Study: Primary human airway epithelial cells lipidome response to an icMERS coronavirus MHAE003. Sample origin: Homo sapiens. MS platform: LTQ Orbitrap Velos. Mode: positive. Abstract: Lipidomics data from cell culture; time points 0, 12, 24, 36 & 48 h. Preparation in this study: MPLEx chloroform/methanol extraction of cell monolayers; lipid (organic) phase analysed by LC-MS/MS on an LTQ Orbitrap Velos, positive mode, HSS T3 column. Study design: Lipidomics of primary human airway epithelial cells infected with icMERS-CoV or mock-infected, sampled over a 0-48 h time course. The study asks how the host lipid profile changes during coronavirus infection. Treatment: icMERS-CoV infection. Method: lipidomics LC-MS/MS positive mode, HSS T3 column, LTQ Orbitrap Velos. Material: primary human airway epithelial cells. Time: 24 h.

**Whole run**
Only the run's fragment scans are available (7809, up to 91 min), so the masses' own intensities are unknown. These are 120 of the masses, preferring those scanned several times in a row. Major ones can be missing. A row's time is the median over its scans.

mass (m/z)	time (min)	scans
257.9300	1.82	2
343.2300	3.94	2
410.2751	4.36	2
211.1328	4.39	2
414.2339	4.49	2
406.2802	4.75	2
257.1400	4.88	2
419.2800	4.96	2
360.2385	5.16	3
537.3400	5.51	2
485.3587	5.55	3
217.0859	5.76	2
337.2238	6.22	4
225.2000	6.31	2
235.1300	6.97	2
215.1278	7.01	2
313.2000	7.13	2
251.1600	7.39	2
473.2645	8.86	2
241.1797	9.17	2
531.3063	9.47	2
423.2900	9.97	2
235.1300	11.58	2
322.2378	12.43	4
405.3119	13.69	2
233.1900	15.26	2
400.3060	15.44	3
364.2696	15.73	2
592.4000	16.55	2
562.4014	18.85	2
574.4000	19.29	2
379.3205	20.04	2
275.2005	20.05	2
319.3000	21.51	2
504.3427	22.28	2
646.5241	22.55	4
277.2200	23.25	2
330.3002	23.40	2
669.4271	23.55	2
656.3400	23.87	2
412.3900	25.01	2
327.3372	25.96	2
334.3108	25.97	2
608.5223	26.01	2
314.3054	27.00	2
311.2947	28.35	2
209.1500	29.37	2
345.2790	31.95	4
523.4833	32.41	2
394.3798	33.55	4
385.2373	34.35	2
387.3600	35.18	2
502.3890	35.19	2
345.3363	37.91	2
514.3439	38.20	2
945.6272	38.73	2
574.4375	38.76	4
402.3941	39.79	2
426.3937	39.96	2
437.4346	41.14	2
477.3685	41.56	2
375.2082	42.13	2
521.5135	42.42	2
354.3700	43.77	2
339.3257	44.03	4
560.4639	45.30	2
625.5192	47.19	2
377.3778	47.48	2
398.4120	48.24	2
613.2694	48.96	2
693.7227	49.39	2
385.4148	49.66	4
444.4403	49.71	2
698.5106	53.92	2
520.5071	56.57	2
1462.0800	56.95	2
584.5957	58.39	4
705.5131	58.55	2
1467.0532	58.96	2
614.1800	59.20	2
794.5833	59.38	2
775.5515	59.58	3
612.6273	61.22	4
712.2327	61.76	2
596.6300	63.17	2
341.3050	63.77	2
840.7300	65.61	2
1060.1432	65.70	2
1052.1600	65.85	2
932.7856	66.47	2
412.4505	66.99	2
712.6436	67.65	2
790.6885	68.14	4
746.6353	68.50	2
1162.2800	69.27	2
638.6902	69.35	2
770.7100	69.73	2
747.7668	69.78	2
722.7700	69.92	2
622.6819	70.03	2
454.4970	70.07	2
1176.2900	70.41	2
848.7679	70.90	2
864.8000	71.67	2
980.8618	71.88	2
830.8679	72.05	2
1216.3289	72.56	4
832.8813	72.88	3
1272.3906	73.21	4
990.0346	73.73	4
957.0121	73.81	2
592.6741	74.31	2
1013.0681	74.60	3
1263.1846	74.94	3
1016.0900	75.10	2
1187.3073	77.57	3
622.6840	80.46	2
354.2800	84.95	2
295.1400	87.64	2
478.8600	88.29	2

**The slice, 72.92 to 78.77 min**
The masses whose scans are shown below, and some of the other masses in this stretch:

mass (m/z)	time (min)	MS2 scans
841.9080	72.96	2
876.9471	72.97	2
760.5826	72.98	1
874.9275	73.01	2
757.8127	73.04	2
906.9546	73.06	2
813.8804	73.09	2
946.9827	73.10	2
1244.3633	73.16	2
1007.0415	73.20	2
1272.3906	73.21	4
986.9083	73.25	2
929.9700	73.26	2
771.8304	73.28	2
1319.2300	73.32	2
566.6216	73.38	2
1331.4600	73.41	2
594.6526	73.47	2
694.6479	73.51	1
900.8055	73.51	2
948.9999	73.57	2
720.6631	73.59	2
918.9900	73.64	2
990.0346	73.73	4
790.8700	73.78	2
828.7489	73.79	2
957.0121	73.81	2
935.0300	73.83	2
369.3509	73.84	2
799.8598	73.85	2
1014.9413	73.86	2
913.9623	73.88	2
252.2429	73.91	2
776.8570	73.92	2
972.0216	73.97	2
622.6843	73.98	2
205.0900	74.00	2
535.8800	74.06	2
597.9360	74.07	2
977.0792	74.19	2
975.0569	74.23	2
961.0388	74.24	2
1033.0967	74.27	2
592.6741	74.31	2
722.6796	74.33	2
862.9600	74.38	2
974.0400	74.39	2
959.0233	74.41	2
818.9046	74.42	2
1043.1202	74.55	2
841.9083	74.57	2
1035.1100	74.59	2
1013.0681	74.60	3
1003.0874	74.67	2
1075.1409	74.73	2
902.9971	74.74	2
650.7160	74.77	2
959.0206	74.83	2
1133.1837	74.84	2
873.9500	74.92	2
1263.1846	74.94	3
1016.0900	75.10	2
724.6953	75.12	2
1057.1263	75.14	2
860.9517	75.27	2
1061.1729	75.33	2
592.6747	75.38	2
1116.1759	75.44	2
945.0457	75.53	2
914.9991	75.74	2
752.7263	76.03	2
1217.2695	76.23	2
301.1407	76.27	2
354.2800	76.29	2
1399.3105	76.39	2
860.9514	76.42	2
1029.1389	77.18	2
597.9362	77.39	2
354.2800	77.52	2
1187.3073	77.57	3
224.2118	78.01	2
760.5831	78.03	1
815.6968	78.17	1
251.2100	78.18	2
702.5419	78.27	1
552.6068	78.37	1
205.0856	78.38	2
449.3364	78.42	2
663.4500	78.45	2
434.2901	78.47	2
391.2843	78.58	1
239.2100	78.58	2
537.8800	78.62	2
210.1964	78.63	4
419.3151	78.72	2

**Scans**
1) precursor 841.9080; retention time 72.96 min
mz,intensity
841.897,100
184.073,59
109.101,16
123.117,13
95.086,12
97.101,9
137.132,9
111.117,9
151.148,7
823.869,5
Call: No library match. No confident formula. Low-mass fragments fit 137.132 C10H17+, 123.117 C9H15+, 109.101 C8H13+, 97.101 C7H13+, 95.086 C7H11+.

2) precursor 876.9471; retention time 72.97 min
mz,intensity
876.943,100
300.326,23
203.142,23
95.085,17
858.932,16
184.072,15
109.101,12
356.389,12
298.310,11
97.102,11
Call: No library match. No confident formula. Low-mass fragments fit 109.101 C8H13+, 97.102 C7H13+, 95.085 C7H11+.

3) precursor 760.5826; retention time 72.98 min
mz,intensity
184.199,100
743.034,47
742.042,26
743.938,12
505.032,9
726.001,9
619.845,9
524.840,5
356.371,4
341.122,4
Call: Ion formula probably C42H83NO8P+.

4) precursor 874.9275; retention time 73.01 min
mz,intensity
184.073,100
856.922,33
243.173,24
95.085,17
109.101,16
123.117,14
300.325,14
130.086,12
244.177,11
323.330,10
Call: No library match. No confident formula. Neutral losses: H2O to 856.922. Low-mass fragments fit 123.117 C9H15+, 109.101 C8H13+, 95.085 C7H11+.

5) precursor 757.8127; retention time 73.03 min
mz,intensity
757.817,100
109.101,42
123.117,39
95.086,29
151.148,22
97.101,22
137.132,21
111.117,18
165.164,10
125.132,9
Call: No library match. Candidate ion formulas, none certain: C53H105O+ 0.52. Top candidate: [M+H]+ of C53H104O. Under C53H105O+: fragments: 151.148 C11H19+, 137.132 C10H17+, 123.117 C9H15+, 109.101 C8H13+, 97.101 C7H13+, 95.086 C7H11+.

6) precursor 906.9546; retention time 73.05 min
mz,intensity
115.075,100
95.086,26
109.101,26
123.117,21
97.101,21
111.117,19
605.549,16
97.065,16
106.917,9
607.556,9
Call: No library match. No confident formula. Low-mass fragments fit 123.117 C9H15+, 111.117 C8H15+, 109.101 C8H13+, 97.101 C7H13+, 95.086 C7H11+.

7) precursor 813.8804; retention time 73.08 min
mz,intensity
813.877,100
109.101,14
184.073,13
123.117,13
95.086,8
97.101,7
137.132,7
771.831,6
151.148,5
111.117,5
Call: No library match. No confident formula. Low-mass fragments fit 137.132 C10H17+, 123.117 C9H15+, 109.101 C8H13+, 97.101 C7H13+, 95.086 C7H11+.

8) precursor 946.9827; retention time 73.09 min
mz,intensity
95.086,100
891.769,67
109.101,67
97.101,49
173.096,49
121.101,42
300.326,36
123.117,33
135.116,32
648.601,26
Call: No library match. No confident formula. Low-mass fragments fit 123.117 C9H15+, 121.101 C9H13+, 109.101 C8H13+, 97.101 C7H13+, 95.086 C7H11+.

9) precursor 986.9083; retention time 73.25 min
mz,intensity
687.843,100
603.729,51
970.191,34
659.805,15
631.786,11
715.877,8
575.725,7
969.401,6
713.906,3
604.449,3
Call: Ion formula probably C63H120NO6+. This scan alone may not settle the call.

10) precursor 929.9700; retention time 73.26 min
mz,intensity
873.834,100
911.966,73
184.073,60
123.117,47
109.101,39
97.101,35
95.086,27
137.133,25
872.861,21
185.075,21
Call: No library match. No confident formula. Low-mass fragments fit 137.133 C10H17+, 123.117 C9H15+, 109.101 C8H13+, 97.101 C7H13+, 95.086 C7H11+.

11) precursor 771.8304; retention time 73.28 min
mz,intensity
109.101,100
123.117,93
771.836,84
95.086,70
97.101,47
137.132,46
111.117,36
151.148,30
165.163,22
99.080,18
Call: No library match. No confident formula. Low-mass fragments fit 137.132 C10H17+, 123.117 C9H15+, 109.101 C8H13+, 97.101 C7H13+, 95.086 C7H11+.

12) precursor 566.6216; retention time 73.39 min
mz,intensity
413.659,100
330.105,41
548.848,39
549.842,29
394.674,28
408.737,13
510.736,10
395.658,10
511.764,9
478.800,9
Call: Composition C38H80NO+; not identified further. This scan alone may not settle the call.

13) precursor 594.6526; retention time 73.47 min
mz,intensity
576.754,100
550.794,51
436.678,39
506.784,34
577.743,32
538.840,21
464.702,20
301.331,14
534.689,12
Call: Composition C40H84NO+; not identified further. This scan alone may not settle the call.

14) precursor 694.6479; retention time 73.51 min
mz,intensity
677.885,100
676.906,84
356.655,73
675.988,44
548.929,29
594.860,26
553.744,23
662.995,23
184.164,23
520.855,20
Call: Ion formula probably C47H84NO2+. Another ion of the same compound would help confirm this.

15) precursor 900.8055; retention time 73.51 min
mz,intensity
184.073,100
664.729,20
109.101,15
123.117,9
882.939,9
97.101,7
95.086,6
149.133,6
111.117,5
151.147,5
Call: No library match. No confident formula. Low-mass fragments fit 149.133 C11H17+, 123.117 C9H15+, 109.101 C8H13+, 97.101 C7H13+, 95.086 C7H11+.

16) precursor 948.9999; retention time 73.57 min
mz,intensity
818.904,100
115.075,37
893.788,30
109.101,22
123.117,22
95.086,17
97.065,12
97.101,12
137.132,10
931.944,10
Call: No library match. No confident formula. Low-mass fragments fit 137.132 C10H17+, 123.117 C9H15+, 109.101 C8H13+, 97.101 C7H13+, 95.086 C7H11+.

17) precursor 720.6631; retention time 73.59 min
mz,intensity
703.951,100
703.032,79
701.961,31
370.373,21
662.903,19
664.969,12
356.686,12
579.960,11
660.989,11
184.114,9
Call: Ion formula probably C49H86NO2+. This scan alone may not settle the call.

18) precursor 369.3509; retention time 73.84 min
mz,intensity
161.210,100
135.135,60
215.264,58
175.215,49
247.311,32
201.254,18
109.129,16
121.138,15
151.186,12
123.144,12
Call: Composition C27H45+; not identified further. This scan alone may not settle the call. Much of the strong signal is not assigned to this ion.

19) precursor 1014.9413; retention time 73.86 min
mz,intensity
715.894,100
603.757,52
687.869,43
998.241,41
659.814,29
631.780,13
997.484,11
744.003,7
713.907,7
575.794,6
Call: Composition C65H124NO6+; not identified further. This scan alone may not settle the call.

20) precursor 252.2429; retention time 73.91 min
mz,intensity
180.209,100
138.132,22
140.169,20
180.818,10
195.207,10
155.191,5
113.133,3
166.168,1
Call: Composition C15H30N3+; not identified further. This scan alone may not settle the call. Much of the strong signal is not assigned to this ion.

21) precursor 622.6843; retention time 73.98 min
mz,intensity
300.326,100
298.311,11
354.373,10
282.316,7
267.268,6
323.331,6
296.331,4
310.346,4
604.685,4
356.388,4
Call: Fragments: 300.326 C19H42NO+, 298.311 C19H40NO+. Ion formula probably C42H88NO+.

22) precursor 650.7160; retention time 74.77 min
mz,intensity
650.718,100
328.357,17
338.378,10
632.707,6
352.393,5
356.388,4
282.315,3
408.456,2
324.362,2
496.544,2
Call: Assigned ions: 338.378 C23H48N+, 328.357 C21H46NO+. Likely formula C44H91NO ([M+H]+, ion C44H92NO+).

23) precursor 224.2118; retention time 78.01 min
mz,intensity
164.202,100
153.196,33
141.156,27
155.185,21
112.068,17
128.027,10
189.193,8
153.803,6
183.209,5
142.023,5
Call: Composition C13H26N3+; not identified further. This scan alone may not settle the call. Much of the strong signal is not assigned to this ion.

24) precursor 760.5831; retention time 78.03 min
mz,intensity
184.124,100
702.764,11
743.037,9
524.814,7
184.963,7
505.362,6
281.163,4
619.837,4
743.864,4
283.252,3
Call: Tentatively CCCCCCCCCCCCCCCC(=O)NCCOP(=O)(O)OCC(COC=CCCCCCCCCC(C)C)OC(=O)CCCCCCC or a related isomer (C42H82NO8P, [M+H]+).

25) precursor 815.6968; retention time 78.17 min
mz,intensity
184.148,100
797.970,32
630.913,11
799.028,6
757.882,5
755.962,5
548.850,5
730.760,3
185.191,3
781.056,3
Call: Ion formula probably C47H96N2O6P+.

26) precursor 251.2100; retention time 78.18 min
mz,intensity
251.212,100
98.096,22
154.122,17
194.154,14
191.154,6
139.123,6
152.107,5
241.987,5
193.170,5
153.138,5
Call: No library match. Candidate ion formulas, none certain: C15H27N2O+ 0.82. Top candidate: [M+H]+ of C15H26N2O. Under C15H27N2O+: peaks explained: 194.154 C12H20NO+, 191.154 C12H19N2+, 154.122 C9H16NO+, 152.107 C9H14NO+, 139.123 C8H15N2+, 98.096 C6H12N+.

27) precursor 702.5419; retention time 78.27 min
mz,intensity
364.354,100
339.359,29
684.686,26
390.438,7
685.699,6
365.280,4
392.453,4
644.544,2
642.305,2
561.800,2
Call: Composition C39H77NO7P+; not identified further. This scan alone may not settle the call. Much of the strong signal is not assigned to this ion.

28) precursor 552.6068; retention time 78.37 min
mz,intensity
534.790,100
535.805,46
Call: Ion formula probably C37H78NO+. This scan alone may not settle the call.

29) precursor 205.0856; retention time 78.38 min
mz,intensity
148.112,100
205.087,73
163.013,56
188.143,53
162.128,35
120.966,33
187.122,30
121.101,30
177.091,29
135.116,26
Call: Ion formula probably C12H13O3+. This scan alone may not settle the call.

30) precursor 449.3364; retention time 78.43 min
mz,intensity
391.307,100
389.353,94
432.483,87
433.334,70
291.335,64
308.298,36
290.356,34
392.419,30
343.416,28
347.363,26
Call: Ion formula probably C26H45N2O4+.

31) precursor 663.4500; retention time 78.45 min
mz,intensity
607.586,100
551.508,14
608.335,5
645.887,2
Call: Composition C42H64O4P+; not identified further. This scan alone may not settle the call. Much of the strong signal is not assigned to this ion.

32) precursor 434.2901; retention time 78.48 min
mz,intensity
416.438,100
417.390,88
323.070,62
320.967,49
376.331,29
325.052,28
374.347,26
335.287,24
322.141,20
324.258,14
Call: Ion formula probably C25H40NO5+. Much of the strong signal is not assigned to this ion.

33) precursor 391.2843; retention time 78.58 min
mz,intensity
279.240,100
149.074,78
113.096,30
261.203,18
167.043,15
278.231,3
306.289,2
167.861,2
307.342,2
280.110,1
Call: Ion formula probably C24H39O4+. This scan alone may not settle the call. Much of the strong signal is not assigned to this ion.

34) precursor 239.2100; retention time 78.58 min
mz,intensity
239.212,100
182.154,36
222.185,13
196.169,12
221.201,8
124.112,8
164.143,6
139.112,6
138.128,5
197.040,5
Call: Assigned product ions: 222.185 C14H24NO+, 182.154 C11H20NO+. Likely formula C14H26N2O ([M+H]+, ion C14H27N2O+).

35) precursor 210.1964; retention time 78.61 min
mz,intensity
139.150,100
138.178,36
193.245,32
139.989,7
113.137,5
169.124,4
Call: Composition C12H24N3+; not identified further. This scan alone may not settle the call. Much of the strong signal is not assigned to this ion.

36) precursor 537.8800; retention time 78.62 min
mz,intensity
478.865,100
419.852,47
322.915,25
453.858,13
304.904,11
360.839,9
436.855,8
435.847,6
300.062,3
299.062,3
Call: Reads as inorganic or metal-containing ion.

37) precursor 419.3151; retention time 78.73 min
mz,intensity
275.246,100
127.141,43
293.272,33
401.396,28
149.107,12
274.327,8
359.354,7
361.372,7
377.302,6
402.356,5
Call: Ion formula probably C26H43O4+. This scan alone may not settle the call. Much of the strong signal is not assigned to this ion.

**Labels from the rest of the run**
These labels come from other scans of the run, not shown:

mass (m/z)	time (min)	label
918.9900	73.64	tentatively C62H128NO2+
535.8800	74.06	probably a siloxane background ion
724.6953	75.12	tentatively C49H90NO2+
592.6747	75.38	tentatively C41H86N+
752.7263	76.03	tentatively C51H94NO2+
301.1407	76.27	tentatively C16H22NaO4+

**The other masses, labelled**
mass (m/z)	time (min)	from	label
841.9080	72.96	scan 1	not assigned
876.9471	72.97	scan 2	not assigned
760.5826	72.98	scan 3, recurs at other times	tentatively C42H83NO8P+ (perhaps background, or a peak's tail)
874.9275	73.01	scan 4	not assigned
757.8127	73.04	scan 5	not assigned
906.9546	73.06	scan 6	not assigned
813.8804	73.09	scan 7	not assigned
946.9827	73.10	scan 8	not assigned
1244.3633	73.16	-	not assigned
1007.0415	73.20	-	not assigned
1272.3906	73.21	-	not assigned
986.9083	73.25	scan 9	tentatively C63H120NO6+
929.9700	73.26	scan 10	not assigned
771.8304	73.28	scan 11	not assigned
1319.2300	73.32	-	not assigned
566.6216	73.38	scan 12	probably C38H80NO+
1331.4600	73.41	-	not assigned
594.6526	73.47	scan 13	probably C40H84NO+
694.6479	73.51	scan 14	tentatively C47H84NO2+
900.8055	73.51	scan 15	not assigned
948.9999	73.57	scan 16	not assigned
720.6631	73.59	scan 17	tentatively C49H86NO2+
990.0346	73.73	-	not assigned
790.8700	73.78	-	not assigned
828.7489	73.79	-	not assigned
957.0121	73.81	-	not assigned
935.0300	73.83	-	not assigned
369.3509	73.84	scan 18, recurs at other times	probably C27H45+ (the spectrum may be mixed) (perhaps background, or a peak's tail)
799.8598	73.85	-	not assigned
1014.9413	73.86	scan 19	probably C65H124NO6+
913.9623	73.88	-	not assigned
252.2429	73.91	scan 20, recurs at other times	probably C15H30N3+ (the spectrum may be mixed) (perhaps background, or a peak's tail)
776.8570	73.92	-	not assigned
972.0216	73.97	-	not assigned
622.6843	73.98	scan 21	tentatively C42H88NO+
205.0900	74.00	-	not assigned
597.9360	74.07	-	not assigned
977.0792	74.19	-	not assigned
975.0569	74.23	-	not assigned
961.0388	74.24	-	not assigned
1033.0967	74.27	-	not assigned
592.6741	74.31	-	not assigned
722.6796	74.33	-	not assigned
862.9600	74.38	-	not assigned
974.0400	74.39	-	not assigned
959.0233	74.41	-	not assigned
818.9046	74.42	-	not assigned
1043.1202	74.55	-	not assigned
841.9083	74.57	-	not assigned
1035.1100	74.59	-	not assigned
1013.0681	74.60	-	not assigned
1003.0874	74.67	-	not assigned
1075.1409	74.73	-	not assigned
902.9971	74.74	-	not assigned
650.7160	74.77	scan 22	probably C44H91NO [M+H]+
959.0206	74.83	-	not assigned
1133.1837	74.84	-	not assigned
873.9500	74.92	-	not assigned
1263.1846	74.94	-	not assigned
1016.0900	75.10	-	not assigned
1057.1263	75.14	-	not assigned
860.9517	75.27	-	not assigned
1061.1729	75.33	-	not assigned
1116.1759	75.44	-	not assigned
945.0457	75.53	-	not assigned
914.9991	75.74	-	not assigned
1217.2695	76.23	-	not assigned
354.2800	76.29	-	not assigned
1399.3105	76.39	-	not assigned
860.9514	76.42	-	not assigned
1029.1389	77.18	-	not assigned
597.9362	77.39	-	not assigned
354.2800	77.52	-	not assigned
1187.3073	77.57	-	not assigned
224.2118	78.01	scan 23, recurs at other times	probably C13H26N3+ (the spectrum may be mixed) (perhaps background, or a peak's tail)
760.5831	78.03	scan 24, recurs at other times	tentatively CCCCCCCCCCCCCCCC(=O)NCCOP(=O)(O)OCC(COC=CCCCCCCCCC(C)C)OC(=O)CCCCCCC or an isomer, C42H82NO8P [M+H]+ (perhaps background, or a peak's tail)
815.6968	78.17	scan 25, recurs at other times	tentatively C47H96N2O6P+ (perhaps background, or a peak's tail)
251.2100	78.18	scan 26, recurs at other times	not assigned (perhaps background, or a peak's tail)
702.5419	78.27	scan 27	probably C39H77NO7P+ (the spectrum may be mixed)
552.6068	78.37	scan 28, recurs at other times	tentatively C37H78NO+ (perhaps background, or a peak's tail)
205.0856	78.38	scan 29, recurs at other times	tentatively C12H13O3+ (perhaps background, or a peak's tail)
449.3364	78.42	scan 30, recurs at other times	tentatively C26H45N2O4+ (perhaps background, or a peak's tail)
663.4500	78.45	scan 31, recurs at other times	probably C42H64O4P+ (the spectrum may be mixed) (perhaps background, or a peak's tail)
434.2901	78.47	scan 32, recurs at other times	tentatively C25H40NO5+ (the spectrum may be mixed) (perhaps background, or a peak's tail)
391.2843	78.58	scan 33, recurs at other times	tentatively C24H39O4+ (the spectrum may be mixed) (perhaps background, or a peak's tail)
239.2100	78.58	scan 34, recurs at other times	probably C14H26N2O [M+H]+ (perhaps background, or a peak's tail)
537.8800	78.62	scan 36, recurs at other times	probably an inorganic or metal-containing ion (perhaps background, or a peak's tail)
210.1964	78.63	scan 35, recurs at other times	probably C12H24N3+ (the spectrum may be mixed) (perhaps background, or a peak's tail)
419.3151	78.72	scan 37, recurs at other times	tentatively C26H43O4+ (the spectrum may be mixed) (perhaps background, or a peak's tail)